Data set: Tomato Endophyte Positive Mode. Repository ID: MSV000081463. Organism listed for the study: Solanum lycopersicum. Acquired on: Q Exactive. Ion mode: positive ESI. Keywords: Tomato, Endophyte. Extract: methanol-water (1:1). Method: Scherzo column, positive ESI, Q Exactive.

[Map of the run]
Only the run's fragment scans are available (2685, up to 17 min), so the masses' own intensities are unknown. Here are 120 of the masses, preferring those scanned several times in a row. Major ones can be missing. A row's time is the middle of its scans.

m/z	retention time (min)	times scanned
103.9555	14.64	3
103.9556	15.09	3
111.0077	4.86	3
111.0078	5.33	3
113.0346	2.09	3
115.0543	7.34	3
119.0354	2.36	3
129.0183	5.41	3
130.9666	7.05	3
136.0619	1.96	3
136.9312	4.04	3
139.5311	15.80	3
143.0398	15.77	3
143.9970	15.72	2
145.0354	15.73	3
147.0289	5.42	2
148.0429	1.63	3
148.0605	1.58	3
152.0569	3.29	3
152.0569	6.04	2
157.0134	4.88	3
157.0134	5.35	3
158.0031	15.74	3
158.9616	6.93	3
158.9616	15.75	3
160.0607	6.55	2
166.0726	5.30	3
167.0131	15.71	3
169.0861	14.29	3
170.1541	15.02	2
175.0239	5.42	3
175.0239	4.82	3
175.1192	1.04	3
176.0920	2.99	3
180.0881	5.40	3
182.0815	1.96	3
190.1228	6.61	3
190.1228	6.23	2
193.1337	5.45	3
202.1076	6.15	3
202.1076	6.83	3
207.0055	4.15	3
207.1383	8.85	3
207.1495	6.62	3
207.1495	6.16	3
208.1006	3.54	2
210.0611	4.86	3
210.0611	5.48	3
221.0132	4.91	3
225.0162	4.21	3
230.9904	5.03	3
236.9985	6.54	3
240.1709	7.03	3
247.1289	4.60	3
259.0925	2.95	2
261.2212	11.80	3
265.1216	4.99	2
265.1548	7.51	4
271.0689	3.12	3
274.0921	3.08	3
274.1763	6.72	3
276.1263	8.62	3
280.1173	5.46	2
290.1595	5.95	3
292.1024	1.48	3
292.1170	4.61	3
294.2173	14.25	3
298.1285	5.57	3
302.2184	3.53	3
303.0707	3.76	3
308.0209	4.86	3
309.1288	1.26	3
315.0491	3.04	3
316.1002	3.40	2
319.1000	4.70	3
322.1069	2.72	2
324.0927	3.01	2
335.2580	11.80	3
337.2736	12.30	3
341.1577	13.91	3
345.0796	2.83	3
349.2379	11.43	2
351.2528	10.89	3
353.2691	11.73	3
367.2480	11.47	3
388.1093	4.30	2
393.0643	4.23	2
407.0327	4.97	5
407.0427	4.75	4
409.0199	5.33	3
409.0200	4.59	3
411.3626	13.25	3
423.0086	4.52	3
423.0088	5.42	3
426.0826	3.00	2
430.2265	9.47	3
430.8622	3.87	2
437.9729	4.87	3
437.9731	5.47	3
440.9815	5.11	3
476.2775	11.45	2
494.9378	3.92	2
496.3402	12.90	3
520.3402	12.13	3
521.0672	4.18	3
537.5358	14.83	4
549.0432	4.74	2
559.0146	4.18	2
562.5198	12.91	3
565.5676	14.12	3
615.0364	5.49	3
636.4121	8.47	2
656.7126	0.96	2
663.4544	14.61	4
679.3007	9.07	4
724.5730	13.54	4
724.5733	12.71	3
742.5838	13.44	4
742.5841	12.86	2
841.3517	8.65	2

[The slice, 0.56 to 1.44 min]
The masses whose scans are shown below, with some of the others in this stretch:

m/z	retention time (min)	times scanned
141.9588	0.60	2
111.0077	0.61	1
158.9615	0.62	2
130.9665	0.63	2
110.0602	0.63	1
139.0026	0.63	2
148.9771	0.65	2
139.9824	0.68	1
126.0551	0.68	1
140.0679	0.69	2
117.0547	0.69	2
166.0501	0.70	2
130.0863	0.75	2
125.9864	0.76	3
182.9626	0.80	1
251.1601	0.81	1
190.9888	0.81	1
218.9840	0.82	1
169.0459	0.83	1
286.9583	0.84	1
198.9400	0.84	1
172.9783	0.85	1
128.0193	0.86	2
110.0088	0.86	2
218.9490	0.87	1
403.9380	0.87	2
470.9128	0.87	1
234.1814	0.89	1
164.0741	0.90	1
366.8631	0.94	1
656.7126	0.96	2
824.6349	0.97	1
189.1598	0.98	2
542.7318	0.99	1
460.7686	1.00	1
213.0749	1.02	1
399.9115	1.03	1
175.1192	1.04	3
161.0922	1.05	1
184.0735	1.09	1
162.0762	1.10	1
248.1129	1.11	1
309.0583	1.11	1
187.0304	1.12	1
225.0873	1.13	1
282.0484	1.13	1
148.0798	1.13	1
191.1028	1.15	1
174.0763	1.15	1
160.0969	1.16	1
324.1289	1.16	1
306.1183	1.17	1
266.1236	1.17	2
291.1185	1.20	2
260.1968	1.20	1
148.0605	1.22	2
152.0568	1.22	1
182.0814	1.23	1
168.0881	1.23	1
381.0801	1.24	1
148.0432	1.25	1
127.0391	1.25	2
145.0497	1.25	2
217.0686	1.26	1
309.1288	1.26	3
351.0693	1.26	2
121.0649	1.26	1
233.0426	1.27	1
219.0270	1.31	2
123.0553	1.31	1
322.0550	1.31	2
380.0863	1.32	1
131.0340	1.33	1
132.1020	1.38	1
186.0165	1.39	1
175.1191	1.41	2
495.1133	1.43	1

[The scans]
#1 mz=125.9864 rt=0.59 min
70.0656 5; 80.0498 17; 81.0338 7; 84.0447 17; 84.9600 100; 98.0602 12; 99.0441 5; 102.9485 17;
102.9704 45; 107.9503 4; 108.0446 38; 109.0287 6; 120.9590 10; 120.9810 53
Probably not a sample metabolite as such: calcium adduct ion, CaC3H4NO2+. Confidence 0.65.

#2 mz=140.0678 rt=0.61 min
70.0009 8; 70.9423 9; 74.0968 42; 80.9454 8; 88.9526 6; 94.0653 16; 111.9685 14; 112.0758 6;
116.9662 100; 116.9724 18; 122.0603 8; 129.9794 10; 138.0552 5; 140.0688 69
Reads as inorganic or metal-containing ion. A better scan would help confirm this. Confidence 0.74.

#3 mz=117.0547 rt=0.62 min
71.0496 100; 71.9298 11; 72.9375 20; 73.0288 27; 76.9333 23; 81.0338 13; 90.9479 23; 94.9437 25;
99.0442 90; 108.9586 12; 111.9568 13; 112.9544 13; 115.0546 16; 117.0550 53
C5H9O3+; most likely C5H8O3 as [M+H]+. No structure assigned. Confidence 0.73.

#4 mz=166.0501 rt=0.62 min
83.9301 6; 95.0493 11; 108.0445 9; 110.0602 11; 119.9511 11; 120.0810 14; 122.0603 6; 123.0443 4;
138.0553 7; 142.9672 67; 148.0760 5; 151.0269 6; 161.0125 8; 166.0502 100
C8H8NO3+; most likely C8H7NO3 as [M+H]+. No structure assigned.

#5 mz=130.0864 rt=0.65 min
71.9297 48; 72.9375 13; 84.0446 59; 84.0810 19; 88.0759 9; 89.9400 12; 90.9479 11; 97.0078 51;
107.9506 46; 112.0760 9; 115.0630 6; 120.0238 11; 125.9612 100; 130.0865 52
C6H12NO2+; most likely C6H11NO2 as [M+H]+. No structure assigned. Much of the strong signal is not assigned to this ion.

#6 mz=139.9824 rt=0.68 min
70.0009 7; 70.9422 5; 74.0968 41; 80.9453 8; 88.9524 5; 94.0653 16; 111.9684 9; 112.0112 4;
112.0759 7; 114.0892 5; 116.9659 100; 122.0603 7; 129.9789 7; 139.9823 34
Reads as inorganic or metal-containing ion. A better scan would help confirm this. Confidence 0.78.

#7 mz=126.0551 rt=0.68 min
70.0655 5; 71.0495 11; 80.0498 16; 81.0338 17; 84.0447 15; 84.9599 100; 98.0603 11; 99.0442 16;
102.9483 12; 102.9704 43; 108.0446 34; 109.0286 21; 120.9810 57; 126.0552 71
C6H8NO2+; most likely C6H7NO2 as [M+H]+. No structure assigned.

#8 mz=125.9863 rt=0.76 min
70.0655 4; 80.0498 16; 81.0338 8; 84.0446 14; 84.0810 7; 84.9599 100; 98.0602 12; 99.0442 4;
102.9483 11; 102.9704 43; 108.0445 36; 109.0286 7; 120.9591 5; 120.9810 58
Probably not a sample metabolite as such: calcium adduct ion, CaC3H4NO2+. Confidence 0.65.

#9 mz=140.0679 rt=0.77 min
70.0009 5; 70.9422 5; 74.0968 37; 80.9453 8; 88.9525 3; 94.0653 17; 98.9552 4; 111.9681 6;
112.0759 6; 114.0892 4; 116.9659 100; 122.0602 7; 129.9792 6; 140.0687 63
Reads as inorganic or metal-containing ion. A better scan would help confirm this. Confidence 0.76.

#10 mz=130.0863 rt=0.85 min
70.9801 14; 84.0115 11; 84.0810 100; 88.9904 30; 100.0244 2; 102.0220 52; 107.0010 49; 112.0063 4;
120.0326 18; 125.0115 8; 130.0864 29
The ion is C6H12NO2+. May be an in-source fragment. Much of the strong signal is not assigned to this ion.

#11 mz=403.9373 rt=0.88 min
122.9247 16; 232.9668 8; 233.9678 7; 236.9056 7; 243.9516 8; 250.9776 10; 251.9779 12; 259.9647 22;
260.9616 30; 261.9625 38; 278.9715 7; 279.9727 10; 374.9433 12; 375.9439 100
Reads as inorganic or metal-containing ion. Confidence 0.80.

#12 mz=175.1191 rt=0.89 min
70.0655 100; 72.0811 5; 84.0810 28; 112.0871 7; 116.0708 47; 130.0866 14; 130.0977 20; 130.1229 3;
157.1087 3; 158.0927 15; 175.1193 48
[M+H]+ of C6H14N4O2, probably Arginine, NC(N)=NCCCC(N)C(=O)O. Confidence 0.83.
Possible structures for C6H14N4O2 [M+H]+ (probability): Arginine, NC(N)=NCCCC(N)C(=O)O (0.83) | not listed (0.17)

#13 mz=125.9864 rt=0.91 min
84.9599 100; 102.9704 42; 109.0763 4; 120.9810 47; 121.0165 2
Probably not a sample metabolite as such: calcium adduct ion, CaC3H4NO2+. Confidence 0.65.

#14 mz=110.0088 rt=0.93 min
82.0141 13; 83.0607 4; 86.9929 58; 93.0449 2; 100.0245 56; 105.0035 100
Probably not a sample metabolite as such: magnesium adduct ion, MgC3H4NO2+. Confidence 0.96.

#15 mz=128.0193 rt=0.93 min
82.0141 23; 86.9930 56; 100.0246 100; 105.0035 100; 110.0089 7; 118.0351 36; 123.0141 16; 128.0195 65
Probably not a sample metabolite as such: magnesium adduct ion, MgC3H6NO3+. Confidence 0.73.

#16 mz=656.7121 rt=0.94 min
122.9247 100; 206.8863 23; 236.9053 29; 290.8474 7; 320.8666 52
Reads as inorganic or metal-containing ion. Confidence 0.80.

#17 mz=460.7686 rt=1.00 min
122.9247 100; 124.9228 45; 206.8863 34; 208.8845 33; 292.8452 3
Reads as inorganic or metal-containing ion. Confidence 0.80.

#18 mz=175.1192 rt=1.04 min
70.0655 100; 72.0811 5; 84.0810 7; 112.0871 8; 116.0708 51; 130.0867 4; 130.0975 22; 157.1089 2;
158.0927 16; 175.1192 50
[M+H]+ of C6H14N4O2, probably Arginine, NC(N)=NCCCC(N)C(=O)O. Confidence 0.84. Likely class: Carboxylic acids and derivatives.
Possible structures for C6H14N4O2 [M+H]+ (probability): Arginine, NC(N)=NCCCC(N)C(=O)O (0.84) | not listed (0.16)

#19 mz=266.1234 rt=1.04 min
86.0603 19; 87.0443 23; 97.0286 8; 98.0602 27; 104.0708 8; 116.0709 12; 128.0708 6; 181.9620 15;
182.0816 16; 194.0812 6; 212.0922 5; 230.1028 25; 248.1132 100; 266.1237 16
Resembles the [M+H]+ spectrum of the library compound (O=CC(NCC(O)C(O)CO)C(O)C(O)C(O)CO, m/z 284.1340); the precursor differs by -H2O. Ion formula C10H20NO7+. The scaffold is a hypothesis.

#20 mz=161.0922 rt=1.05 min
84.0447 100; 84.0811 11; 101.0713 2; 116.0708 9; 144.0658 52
C6H13N2O3+; most likely C6H12N2O3 as [M+H]+. No structure assigned. Confidence 0.96. Likely class: Carboxylic acids and derivatives.
Possible structures for C6H12N2O3 [M+H]+ (probability): Methyl 2,5-diamino-5-oxopentanoate, COC(=O)C(N)CCC(N)=O (0.58) | not listed (0.42)

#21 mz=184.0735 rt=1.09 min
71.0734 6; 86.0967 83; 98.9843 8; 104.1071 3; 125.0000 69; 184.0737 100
C5H15NO4P, seen as [M]+. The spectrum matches Phosphocholine, C[N+](C)(C)CCOP(=O)(O)O (MSI level 2).

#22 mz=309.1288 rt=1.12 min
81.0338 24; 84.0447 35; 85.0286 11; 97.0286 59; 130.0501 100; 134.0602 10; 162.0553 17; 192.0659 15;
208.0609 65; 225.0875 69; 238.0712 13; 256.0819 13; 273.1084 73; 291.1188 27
C11H21N2O8+; most likely C11H20N2O8 as [M+H]+. No structure assigned. Confidence 1.00.
Possible structures for C11H20N2O8 [M+H]+ (probability): NC(=O)CCC(NCC(=O)C(O)C(O)C(O)CO)C(=O)O (0.45) | NC(=O)CCC(NC(C=O)C(O)C(O)C(O)CO)C(=O)O (in silico) (0.03) | not listed (0.52)

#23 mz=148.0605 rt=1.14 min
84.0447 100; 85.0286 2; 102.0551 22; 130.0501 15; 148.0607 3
Putatively glutamic acid (C5H9NO4, [M+H]+): NC(CCC(=O)O)C(=O)O

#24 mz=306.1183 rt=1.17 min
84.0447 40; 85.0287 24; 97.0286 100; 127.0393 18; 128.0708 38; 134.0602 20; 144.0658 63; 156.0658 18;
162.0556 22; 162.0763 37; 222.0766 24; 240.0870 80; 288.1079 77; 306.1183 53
The ion is C12H20NO8+. Confidence 0.99.

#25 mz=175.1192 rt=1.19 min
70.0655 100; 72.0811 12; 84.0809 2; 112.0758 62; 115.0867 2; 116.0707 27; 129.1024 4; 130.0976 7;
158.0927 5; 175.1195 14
The ion is C6H15N4O2+. A better scan would help confirm this. Confidence 0.98.

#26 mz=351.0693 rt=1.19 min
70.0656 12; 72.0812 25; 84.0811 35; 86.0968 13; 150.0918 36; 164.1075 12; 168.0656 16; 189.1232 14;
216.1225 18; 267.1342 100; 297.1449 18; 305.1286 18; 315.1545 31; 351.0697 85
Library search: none. Formula: undetermined. Small ions: 150.0918 C9H12NO+, 86.0968 C5H12N+, 84.0811 C5H10N+, 72.0812 C4H10N+, 70.0656 C4H8N+. Possible markers: 84.0811 (lysine or pipecolate immonium).

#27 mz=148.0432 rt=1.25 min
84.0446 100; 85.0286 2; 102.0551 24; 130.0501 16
The ion is C5H10NO2S+. Confidence 1.00.

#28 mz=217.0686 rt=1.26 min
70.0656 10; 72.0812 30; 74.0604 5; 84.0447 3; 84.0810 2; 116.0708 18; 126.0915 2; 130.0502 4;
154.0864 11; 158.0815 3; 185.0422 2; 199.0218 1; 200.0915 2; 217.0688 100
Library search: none. Formula: undetermined. Small ions: 84.0447 C4H6NO+, 74.0604 C3H8NO+, 70.0656 C4H8N+. Possible markers: 70.0656 (proline immonium).

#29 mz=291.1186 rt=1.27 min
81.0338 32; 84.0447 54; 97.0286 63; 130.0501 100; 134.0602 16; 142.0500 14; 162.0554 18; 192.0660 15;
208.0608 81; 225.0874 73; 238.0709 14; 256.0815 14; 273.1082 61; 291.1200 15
Appears at about the same time as scan 22, and together they fit one molecule, C11H20N2O8, as [M+H]+ there and [M+H-H2O]+ here. That would make the ion C11H19N2O7+.
Possible structures (probability): Chrysopine, NC(=O)CCC1NCC2(OCC(O)C(O)C2O)OC1=O as [M+H]+ (0.25) | NC(=O)CCC(NCC(=O)C(O)C(O)C(O)CO)C(=O)O as [M+H-H2O]+ (0.21) | not listed (0.54)

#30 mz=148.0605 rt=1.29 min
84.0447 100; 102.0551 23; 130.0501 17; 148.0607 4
Best structure, with high confidence: glutamic acid, NC(CCC(=O)O)C(=O)O (C5H9NO4, [M+H]+). Confidence 0.94.
Possible structures for C5H9NO4 [M+H]+ (probability): glutamic acid, NC(CCC(=O)O)C(=O)O (0.94) | not listed (0.06)

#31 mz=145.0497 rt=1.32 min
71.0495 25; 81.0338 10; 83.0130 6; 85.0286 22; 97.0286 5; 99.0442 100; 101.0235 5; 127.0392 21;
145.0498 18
The ion is C6H9O4+. Confidence 1.00.

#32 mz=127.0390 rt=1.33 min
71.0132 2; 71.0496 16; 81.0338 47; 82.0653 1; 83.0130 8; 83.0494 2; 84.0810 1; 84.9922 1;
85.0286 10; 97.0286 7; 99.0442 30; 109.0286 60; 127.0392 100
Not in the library, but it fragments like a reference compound (Cc1cc(O)c(C)o1) offset by +13.9793 = +O -H2. So [M+H]+ of C6H6O3. Reads as CH2 oxidized to a carbonyl. The link is tentative.

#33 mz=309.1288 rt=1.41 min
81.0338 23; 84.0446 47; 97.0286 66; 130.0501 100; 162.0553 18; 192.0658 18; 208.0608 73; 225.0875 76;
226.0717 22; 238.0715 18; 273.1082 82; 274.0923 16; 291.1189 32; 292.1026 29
C11H21N2O8+; most likely C11H20N2O8 as [M+H]+. No structure assigned. Confidence 0.98.
Possible structures for C11H20N2O8 [M+H]+ (probability): NC(=O)CCC(NCC(=O)C(O)C(O)C(O)CO)C(=O)O (0.45) | NC(=O)CCC(NC(C=O)C(O)C(O)C(O)CO)C(=O)O (in silico) (0.03) | not listed (0.52)

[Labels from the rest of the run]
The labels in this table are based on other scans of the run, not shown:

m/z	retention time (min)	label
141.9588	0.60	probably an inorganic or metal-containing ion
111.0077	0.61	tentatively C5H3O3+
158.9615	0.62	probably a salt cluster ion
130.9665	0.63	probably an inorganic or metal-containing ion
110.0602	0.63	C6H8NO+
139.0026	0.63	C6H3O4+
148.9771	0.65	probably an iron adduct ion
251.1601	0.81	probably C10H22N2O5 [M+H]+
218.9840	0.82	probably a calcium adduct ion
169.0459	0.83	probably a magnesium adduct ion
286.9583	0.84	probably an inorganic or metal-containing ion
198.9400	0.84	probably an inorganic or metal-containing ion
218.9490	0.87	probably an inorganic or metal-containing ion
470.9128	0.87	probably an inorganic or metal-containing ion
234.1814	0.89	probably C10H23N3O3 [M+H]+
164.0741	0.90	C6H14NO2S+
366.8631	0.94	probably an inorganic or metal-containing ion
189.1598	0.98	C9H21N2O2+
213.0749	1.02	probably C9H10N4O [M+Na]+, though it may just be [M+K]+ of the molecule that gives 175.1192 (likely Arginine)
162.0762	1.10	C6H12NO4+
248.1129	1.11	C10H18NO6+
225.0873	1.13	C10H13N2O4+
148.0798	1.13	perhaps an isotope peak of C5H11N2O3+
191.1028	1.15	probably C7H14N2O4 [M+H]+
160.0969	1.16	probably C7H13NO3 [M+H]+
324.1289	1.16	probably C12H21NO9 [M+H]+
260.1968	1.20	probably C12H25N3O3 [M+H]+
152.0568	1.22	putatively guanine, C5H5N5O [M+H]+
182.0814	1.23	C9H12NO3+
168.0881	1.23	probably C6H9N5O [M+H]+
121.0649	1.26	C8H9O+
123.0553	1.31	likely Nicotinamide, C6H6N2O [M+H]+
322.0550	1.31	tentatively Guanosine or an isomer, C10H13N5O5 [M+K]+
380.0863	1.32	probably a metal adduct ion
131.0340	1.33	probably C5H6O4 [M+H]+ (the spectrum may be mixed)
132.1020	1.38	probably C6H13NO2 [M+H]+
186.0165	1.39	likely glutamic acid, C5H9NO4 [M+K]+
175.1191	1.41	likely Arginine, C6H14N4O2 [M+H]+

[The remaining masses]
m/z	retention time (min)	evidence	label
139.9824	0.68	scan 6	probably an inorganic or metal-containing ion
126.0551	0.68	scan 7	probably C6H7NO2 [M+H]+
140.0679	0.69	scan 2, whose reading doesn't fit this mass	not assigned
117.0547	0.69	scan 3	probably C5H8O3 [M+H]+
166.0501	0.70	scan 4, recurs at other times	probably C8H7NO3 [M+H]+ (perhaps background, or a peak's tail)
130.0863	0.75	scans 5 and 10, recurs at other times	probably C6H11NO2 [M+H]+ (the spectrum may be mixed) (perhaps background, or a peak's tail)
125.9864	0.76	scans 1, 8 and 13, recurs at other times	probably a calcium adduct ion (perhaps background, or a peak's tail)
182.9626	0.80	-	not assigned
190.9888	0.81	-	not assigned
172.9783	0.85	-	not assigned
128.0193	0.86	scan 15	probably a magnesium adduct ion
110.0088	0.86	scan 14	probably a magnesium adduct ion
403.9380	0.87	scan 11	probably an inorganic or metal-containing ion
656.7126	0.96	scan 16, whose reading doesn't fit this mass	not assigned
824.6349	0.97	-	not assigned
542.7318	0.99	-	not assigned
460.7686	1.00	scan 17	probably an inorganic or metal-containing ion
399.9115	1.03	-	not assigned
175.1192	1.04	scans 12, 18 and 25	likely Arginine, C6H14N4O2 [M+H]+
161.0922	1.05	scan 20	probably C6H12N2O3 [M+H]+
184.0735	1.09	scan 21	putatively Phosphocholine, C5H15NO4P [M]+
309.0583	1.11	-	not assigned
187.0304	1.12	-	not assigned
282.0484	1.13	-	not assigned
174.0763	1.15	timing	probably [M+H-NH3]+ of the molecule that gives 191.1028 (C7H14N2O4)
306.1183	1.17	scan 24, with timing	probably [M+H-H2O]+ of the molecule that gives 324.1289 (C12H21NO9)
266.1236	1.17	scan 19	C10H20NO7+
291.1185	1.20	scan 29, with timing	probably [M+H-H2O]+ of the molecule that gives 309.1288 (C11H20N2O8)
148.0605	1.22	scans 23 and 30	putatively glutamic acid, C5H9NO4 [M+H]+
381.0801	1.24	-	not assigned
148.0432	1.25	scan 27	C5H10NO2S+
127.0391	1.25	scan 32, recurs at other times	probably C6H6O3 [M+H]+ (perhaps background, or a peak's tail)
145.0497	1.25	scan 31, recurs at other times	C6H9O4+ (perhaps background, or a peak's tail)
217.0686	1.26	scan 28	not assigned
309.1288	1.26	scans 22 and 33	probably C11H20N2O8 [M+H]+
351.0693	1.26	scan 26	not assigned
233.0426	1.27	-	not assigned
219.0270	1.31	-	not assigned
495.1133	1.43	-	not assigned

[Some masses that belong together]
- At 1.15 min, 2 masses probably come from one molecule, C7H14N2O4: 191.1028 [M+H]+ and 174.0763 [M+H-NH3]+.
- At 1.16 min, 2 masses probably come from one molecule, C12H21NO9: 324.1289 [M+H]+ and 306.1183 [M+H-H2O]+.
- At 1.26 min, 2 masses probably come from one molecule, C11H20N2O8: 309.1288 [M+H]+ and 291.1185 [M+H-H2O]+.